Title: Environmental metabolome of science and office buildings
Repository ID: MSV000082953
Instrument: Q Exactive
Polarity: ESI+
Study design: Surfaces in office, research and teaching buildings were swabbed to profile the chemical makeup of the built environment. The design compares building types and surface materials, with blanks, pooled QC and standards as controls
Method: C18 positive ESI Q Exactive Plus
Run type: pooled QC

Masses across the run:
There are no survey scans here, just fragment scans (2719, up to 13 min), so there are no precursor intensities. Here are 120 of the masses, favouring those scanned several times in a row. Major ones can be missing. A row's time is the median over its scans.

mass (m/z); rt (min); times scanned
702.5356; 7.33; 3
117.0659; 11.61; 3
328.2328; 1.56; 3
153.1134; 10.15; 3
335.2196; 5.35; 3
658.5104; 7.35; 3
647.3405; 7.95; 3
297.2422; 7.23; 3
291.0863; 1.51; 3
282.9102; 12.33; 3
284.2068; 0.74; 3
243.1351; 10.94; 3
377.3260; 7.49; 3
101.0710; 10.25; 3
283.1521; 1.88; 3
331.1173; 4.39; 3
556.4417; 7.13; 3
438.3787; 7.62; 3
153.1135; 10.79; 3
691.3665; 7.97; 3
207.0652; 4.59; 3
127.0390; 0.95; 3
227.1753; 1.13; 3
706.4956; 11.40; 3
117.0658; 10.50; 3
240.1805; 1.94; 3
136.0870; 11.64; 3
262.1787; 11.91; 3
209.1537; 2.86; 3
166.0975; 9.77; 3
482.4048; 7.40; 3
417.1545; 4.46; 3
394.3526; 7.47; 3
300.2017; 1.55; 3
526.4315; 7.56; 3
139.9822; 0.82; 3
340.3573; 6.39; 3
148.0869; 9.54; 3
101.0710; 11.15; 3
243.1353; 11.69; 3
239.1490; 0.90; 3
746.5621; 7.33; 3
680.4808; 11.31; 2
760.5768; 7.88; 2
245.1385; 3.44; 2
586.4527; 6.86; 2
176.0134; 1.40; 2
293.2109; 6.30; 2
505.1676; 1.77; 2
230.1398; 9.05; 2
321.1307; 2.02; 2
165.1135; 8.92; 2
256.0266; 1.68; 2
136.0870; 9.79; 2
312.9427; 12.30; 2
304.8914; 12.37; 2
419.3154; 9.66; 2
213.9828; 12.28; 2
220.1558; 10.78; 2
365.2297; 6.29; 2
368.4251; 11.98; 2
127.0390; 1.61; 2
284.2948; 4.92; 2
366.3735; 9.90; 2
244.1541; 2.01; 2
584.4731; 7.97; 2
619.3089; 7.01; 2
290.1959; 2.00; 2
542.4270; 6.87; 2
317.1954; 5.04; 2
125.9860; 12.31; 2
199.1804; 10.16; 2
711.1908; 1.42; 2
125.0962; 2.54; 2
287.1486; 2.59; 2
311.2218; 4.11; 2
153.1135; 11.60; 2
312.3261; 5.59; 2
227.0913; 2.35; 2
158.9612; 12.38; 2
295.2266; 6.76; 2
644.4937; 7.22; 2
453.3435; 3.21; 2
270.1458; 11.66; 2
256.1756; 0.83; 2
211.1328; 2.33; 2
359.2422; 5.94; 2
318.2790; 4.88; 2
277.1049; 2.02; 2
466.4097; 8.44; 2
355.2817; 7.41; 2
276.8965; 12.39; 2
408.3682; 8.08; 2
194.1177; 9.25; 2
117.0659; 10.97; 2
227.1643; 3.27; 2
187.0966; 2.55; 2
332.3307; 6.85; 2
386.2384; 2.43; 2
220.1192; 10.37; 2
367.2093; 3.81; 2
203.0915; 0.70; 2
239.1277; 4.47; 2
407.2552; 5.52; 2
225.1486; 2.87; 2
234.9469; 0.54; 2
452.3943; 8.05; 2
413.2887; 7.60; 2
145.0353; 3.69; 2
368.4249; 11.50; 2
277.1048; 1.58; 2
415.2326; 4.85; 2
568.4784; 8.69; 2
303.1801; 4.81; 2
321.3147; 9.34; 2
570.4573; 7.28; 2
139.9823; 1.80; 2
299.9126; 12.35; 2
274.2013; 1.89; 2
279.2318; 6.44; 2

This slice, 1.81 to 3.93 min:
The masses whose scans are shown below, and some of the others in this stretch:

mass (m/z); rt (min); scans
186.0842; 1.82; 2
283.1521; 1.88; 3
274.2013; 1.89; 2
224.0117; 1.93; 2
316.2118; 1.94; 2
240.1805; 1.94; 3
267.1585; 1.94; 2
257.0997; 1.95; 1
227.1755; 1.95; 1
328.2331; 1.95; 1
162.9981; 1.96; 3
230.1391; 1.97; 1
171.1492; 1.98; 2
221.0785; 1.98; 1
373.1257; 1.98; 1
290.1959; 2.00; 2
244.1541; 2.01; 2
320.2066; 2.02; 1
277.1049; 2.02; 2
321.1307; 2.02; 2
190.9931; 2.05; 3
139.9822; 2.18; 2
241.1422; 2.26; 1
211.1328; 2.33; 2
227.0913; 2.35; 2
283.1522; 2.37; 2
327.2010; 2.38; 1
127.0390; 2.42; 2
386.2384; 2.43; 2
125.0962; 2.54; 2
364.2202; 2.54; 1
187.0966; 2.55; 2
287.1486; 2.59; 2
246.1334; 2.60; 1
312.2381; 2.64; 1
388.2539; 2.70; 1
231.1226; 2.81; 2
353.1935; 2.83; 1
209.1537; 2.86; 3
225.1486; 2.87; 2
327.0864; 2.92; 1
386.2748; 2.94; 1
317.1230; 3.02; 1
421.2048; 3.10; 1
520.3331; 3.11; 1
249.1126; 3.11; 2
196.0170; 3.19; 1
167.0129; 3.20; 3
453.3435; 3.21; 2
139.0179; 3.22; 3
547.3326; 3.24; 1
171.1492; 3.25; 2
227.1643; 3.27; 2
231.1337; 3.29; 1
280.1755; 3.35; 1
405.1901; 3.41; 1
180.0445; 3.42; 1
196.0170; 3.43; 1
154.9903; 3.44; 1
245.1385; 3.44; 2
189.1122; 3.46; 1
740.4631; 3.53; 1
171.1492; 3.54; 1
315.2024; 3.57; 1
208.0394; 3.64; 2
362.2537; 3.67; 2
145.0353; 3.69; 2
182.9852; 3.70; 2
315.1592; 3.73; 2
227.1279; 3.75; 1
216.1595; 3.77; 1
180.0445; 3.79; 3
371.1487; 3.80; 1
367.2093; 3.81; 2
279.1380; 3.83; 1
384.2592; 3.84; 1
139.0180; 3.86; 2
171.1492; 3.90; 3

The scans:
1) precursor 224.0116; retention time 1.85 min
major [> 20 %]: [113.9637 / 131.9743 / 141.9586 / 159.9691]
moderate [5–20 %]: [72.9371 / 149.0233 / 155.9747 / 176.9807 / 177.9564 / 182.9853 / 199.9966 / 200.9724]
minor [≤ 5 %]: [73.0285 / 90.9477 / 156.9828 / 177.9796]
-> Reads as inorganic or metal-containing ion.

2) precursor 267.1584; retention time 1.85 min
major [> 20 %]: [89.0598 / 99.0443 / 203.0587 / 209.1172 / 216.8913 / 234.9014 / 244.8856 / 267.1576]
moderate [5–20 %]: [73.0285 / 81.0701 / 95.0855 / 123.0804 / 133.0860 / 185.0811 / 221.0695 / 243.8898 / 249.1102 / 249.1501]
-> Best ion formula, uncertain: C15H23O4+. A better scan would help confirm this.

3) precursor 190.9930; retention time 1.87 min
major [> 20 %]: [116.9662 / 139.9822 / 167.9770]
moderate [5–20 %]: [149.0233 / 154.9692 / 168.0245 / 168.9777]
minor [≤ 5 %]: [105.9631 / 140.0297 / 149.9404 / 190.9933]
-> Reads as inorganic or metal-containing ion.

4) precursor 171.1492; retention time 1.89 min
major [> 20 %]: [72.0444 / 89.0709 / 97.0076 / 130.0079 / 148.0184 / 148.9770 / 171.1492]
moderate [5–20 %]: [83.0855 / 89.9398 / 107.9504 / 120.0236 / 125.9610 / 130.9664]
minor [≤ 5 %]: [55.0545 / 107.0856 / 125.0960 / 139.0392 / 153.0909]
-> Ion formula C9H19N2O+; adduct and structure open. A better scan would help confirm this. Some main peaks are unassigned, so the spectrum may be mixed.

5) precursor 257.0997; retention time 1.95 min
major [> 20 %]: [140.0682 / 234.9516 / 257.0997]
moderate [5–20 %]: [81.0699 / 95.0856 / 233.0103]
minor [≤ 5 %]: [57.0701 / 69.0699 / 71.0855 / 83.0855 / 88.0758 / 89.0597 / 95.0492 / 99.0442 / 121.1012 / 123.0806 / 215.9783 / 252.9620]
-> Ion formula C10H18NaO6+; adduct and structure open. This ion alone may not settle the call.

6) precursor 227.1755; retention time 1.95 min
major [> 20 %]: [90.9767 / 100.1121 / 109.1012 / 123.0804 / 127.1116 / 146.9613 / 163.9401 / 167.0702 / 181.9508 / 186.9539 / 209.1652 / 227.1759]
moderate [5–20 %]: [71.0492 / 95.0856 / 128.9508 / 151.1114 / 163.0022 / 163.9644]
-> Best ion formula, uncertain: C12H23N2O2+.

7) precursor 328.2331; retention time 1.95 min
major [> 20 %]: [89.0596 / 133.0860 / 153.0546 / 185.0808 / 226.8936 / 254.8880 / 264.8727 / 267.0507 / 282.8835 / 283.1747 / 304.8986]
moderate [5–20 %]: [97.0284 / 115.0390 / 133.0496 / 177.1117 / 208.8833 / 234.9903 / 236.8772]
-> Best ion formula, uncertain: C14H34NO7+. Some main peaks are unassigned, so the spectrum may be mixed.

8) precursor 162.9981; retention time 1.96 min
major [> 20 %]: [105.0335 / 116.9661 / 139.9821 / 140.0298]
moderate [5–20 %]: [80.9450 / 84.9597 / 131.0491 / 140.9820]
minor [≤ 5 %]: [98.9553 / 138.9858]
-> Reads as inorganic or metal-containing ion. A better scan would help confirm this.

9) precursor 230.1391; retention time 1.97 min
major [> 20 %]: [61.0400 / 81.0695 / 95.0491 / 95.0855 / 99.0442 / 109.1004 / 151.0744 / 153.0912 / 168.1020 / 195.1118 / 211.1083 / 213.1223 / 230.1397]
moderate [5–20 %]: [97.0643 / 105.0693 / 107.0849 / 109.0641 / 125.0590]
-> Best ion formula, uncertain: C11H20NO4+.
Fragment ions: m/z 81.0695 C6H9+ loss of C5H11NO4; m/z 95.0491 C6H7O+ loss of C5H13NO3; m/z 95.0855 C7H11+ loss of C4H9NO4; m/z 97.0643 C6H9O+ loss of C5H11NO3; m/z 99.0442 C5H7O2+ loss of C6H13NO2; m/z 105.0693 C8H9+; m/z 107.0849 C8H11+ loss of C3H9NO4; m/z 109.0641 C7H9O+ loss of C4H11NO3; m/z 109.1004 C8H13+ loss of C3H7NO4; m/z 125.0590 C7H9O2+ loss of C4H11NO2; m/z 151.0744 C9H11O2+; m/z 153.0912 C9H13O2+ loss of C2H7NO2; m/z 168.1020 C9H14NO2+ loss of C2H6O2; m/z 230.1397 precursor

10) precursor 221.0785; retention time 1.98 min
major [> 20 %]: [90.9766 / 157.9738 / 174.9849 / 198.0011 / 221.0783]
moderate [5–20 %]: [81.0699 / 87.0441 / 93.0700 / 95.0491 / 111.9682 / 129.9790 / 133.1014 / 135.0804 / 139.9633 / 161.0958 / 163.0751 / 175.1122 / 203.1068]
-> C10H14NaO4+; most likely C10H14O4 as [M+Na]+. No structure assigned. Some main peaks are unassigned, so the spectrum may be mixed.

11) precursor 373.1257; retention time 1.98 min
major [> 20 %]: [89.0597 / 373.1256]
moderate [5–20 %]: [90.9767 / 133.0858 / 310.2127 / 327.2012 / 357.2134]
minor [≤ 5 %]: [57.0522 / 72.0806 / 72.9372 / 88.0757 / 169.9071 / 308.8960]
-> Fragments with one fitting formula: 133.0858 C6H13O3+, 89.0597 C4H9O2+, 88.0757 C4H10NO+, 72.0806 C4H10N+. Commonly read as 133.0858 (polyethylene glycol unit), 89.0597 (polyethylene glycol unit), though other structures fit. No confident formula. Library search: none.

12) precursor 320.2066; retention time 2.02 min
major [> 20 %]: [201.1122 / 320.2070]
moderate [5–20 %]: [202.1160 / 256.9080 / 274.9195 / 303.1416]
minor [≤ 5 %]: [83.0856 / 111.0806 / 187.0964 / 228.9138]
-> C15H30NO6+; most likely C15H26O6 as [M+NH4]+. No structure assigned. A better scan would help confirm this.
Fragment ions: m/z 201.1122 C10H17O4+ loss of C5H13NO2; m/z 320.2070 precursor

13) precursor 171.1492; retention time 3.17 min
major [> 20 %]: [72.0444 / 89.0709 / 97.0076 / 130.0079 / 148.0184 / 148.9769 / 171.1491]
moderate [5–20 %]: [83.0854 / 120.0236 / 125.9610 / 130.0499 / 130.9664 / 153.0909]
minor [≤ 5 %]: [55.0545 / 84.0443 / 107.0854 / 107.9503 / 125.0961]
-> Best ion formula, uncertain: C9H19N2O+. A better scan would help confirm this.

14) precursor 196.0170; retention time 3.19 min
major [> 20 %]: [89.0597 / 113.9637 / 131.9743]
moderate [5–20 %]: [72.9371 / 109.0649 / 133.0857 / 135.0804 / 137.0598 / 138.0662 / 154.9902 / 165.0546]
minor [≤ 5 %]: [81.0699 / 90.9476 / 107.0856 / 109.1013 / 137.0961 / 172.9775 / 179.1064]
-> Likely iron adduct ion: FeC6H10N3O+.

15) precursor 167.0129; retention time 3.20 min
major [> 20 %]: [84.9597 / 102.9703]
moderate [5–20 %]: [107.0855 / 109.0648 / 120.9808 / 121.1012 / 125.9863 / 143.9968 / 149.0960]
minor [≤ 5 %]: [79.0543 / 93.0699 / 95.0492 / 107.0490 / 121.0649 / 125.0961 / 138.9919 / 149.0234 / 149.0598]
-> Reads as inorganic or metal-containing ion.

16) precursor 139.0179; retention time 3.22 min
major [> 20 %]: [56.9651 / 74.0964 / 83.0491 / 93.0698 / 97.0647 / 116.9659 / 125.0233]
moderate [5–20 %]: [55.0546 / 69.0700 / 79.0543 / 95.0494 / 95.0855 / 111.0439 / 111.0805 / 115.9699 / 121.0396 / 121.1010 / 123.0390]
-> Fragments with one fitting formula: 55.0546 C4H7+. No confident formula. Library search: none.

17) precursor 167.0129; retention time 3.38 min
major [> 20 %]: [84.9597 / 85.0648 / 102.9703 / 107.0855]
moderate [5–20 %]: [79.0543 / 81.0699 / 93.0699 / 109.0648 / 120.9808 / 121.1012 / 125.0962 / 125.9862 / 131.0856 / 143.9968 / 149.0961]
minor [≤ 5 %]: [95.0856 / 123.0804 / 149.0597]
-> Likely calcium adduct ion: CaC5H7N2O2+.

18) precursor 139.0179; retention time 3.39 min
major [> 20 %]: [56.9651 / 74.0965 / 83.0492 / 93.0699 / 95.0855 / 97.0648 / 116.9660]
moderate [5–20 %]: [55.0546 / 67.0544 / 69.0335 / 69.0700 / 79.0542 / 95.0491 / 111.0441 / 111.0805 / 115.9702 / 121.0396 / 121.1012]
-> Fragments with one fitting formula: 55.0546 C4H7+. No confident formula. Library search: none.

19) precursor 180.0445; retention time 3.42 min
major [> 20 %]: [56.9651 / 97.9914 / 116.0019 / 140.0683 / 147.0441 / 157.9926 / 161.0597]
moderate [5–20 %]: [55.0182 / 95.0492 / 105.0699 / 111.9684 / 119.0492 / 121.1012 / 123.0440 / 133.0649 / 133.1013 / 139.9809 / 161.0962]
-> Fragments with one fitting formula: 105.0699 C8H9+, 55.0182 C3H3O+. No confident formula. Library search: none.

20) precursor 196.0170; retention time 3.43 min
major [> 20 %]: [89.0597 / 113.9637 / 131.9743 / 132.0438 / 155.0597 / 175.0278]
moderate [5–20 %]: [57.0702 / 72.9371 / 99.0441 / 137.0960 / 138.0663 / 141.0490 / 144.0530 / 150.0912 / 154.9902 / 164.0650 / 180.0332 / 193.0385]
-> Likely iron adduct ion: FeC6H10N3O+.

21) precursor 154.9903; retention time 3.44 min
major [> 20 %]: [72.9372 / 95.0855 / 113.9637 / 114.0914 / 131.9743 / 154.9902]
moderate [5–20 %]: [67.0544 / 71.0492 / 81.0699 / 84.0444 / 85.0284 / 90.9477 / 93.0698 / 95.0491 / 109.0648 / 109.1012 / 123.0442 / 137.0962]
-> Likely iron adduct ion: FeC4H7N2O+.

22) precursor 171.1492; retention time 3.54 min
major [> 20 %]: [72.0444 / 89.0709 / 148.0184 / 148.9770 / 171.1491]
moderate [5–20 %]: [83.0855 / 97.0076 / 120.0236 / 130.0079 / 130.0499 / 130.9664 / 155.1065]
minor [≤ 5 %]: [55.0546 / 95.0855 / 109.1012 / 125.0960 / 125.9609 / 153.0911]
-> Tentatively 3-Cyclohexyl-1,1-dimethylurea, CN(C)C(=O)NC1CCCCC1 or a related isomer (C9H18N2O, [M+H]+).

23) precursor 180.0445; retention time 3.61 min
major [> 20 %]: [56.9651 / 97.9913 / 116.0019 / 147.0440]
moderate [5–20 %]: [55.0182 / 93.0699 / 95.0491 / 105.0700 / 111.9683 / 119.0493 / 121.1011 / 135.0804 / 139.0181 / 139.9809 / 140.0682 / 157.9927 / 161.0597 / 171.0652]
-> Fragments with one fitting formula: 105.0700 C8H9+, 55.0182 C3H3O+. No confident formula. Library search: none.

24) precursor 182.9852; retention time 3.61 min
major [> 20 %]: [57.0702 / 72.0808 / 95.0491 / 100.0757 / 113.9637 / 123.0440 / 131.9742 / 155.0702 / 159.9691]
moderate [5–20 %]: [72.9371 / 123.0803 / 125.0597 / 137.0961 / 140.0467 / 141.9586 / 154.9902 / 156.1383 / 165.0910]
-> Likely iron adduct ion: FeC5H7N2O2+. A better scan would help confirm this.

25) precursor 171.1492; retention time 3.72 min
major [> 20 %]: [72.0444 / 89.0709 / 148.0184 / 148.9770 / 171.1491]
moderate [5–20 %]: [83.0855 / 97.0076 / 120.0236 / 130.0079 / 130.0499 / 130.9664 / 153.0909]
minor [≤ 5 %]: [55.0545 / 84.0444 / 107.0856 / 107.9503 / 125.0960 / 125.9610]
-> Tentatively 3-Cyclohexyl-1,1-dimethylurea, CN(C)C(=O)NC1CCCCC1 or a related isomer (C9H18N2O, [M+H]+).

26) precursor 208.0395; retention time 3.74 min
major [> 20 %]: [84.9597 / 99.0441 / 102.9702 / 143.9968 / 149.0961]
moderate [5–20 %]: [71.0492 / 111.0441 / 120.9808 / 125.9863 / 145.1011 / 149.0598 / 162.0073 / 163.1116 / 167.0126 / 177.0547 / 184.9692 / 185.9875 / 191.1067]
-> Fragments with one fitting formula: 71.0492 C4H7O+. No confident formula. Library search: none.

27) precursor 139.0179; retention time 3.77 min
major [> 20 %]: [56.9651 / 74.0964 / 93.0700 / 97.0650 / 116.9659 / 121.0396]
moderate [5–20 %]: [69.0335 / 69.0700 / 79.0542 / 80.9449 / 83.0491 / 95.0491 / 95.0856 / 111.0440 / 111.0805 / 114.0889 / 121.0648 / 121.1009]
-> No confident formula. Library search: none.

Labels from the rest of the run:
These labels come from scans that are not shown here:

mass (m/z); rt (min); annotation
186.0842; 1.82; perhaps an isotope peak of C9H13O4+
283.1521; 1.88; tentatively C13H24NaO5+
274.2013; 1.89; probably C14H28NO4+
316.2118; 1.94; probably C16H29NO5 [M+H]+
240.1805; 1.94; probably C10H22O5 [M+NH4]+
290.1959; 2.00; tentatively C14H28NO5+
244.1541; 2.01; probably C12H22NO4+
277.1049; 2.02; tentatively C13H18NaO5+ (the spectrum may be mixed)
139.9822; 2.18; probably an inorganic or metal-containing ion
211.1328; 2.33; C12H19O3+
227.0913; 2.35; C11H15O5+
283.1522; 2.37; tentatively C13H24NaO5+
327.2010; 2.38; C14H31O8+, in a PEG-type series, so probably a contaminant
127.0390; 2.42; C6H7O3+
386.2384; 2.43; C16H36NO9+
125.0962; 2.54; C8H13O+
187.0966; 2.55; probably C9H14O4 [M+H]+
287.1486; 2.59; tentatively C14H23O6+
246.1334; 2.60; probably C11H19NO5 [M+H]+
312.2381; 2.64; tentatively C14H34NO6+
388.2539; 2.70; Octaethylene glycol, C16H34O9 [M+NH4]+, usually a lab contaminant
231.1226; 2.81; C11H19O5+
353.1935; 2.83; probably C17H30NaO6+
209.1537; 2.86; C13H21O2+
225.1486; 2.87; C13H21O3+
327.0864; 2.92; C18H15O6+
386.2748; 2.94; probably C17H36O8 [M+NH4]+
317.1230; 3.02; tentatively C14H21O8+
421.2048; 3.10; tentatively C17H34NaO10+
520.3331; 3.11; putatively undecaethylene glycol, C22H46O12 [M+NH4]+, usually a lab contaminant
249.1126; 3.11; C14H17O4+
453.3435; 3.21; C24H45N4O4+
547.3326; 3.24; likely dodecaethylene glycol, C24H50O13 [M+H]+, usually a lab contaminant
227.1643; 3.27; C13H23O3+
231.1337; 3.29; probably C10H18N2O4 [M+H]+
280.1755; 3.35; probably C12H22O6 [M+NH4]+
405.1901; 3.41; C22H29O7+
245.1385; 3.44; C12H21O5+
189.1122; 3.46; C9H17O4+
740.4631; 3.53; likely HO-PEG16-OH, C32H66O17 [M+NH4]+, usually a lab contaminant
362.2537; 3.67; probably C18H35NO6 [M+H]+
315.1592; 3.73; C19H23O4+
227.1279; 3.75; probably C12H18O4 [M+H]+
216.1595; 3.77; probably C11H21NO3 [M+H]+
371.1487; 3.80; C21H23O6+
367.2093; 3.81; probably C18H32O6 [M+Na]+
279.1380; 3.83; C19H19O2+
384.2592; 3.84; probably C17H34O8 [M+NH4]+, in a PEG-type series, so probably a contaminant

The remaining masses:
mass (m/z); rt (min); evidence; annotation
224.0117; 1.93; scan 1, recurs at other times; probably an inorganic or metal-containing ion (perhaps background, or a peak's tail)
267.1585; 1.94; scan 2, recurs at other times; tentatively C15H23O4+ (perhaps background, or a peak's tail)
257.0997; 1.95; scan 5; probably C10H18NaO6+
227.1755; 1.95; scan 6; tentatively C12H23N2O2+
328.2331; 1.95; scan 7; tentatively C14H34NO7+ (the spectrum may be mixed), in a PEG-type series, so probably a contaminant
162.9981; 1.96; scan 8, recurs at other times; probably an inorganic or metal-containing ion (perhaps background, or a peak's tail)
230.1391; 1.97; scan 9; tentatively C11H20NO4+
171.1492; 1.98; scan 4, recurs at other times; probably C9H19N2O+ (the spectrum may be mixed) (perhaps background, or a peak's tail)
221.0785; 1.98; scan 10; probably C10H14O4 [M+Na]+ (the spectrum may be mixed)
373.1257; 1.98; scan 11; unassigned
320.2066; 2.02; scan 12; probably C15H26O6 [M+NH4]+
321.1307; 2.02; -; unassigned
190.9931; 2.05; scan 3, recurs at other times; probably an inorganic or metal-containing ion (perhaps background, or a peak's tail)
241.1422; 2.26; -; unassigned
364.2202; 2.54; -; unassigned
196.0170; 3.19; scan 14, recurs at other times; probably an iron adduct ion (perhaps background, or a peak's tail)
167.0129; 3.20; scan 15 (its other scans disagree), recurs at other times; probably an inorganic or metal-containing ion (perhaps background, or a peak's tail)
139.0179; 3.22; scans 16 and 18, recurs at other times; unassigned (perhaps background, or a peak's tail)
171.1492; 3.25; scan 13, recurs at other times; tentatively C9H19N2O+ (perhaps background, or a peak's tail)
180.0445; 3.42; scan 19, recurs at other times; unassigned (perhaps background, or a peak's tail)
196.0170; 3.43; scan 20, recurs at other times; probably an iron adduct ion (perhaps background, or a peak's tail)
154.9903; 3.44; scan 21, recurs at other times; probably an iron adduct ion (perhaps background, or a peak's tail)
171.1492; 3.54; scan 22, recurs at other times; tentatively 3-Cyclohexyl-1,1-dimethylurea or an isomer, C9H18N2O [M+H]+ (perhaps background, or a peak's tail)
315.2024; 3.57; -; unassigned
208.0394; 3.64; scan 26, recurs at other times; unassigned (perhaps background, or a peak's tail)
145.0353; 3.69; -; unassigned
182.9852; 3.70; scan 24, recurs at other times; probably an iron adduct ion (perhaps background, or a peak's tail)
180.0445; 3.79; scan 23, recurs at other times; unassigned (perhaps background, or a peak's tail)
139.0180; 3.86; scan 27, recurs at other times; unassigned (perhaps background, or a peak's tail)
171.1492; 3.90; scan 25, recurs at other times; tentatively 3-Cyclohexyl-1,1-dimethylurea or an isomer, C9H18N2O [M+H]+ (perhaps background, or a peak's tail)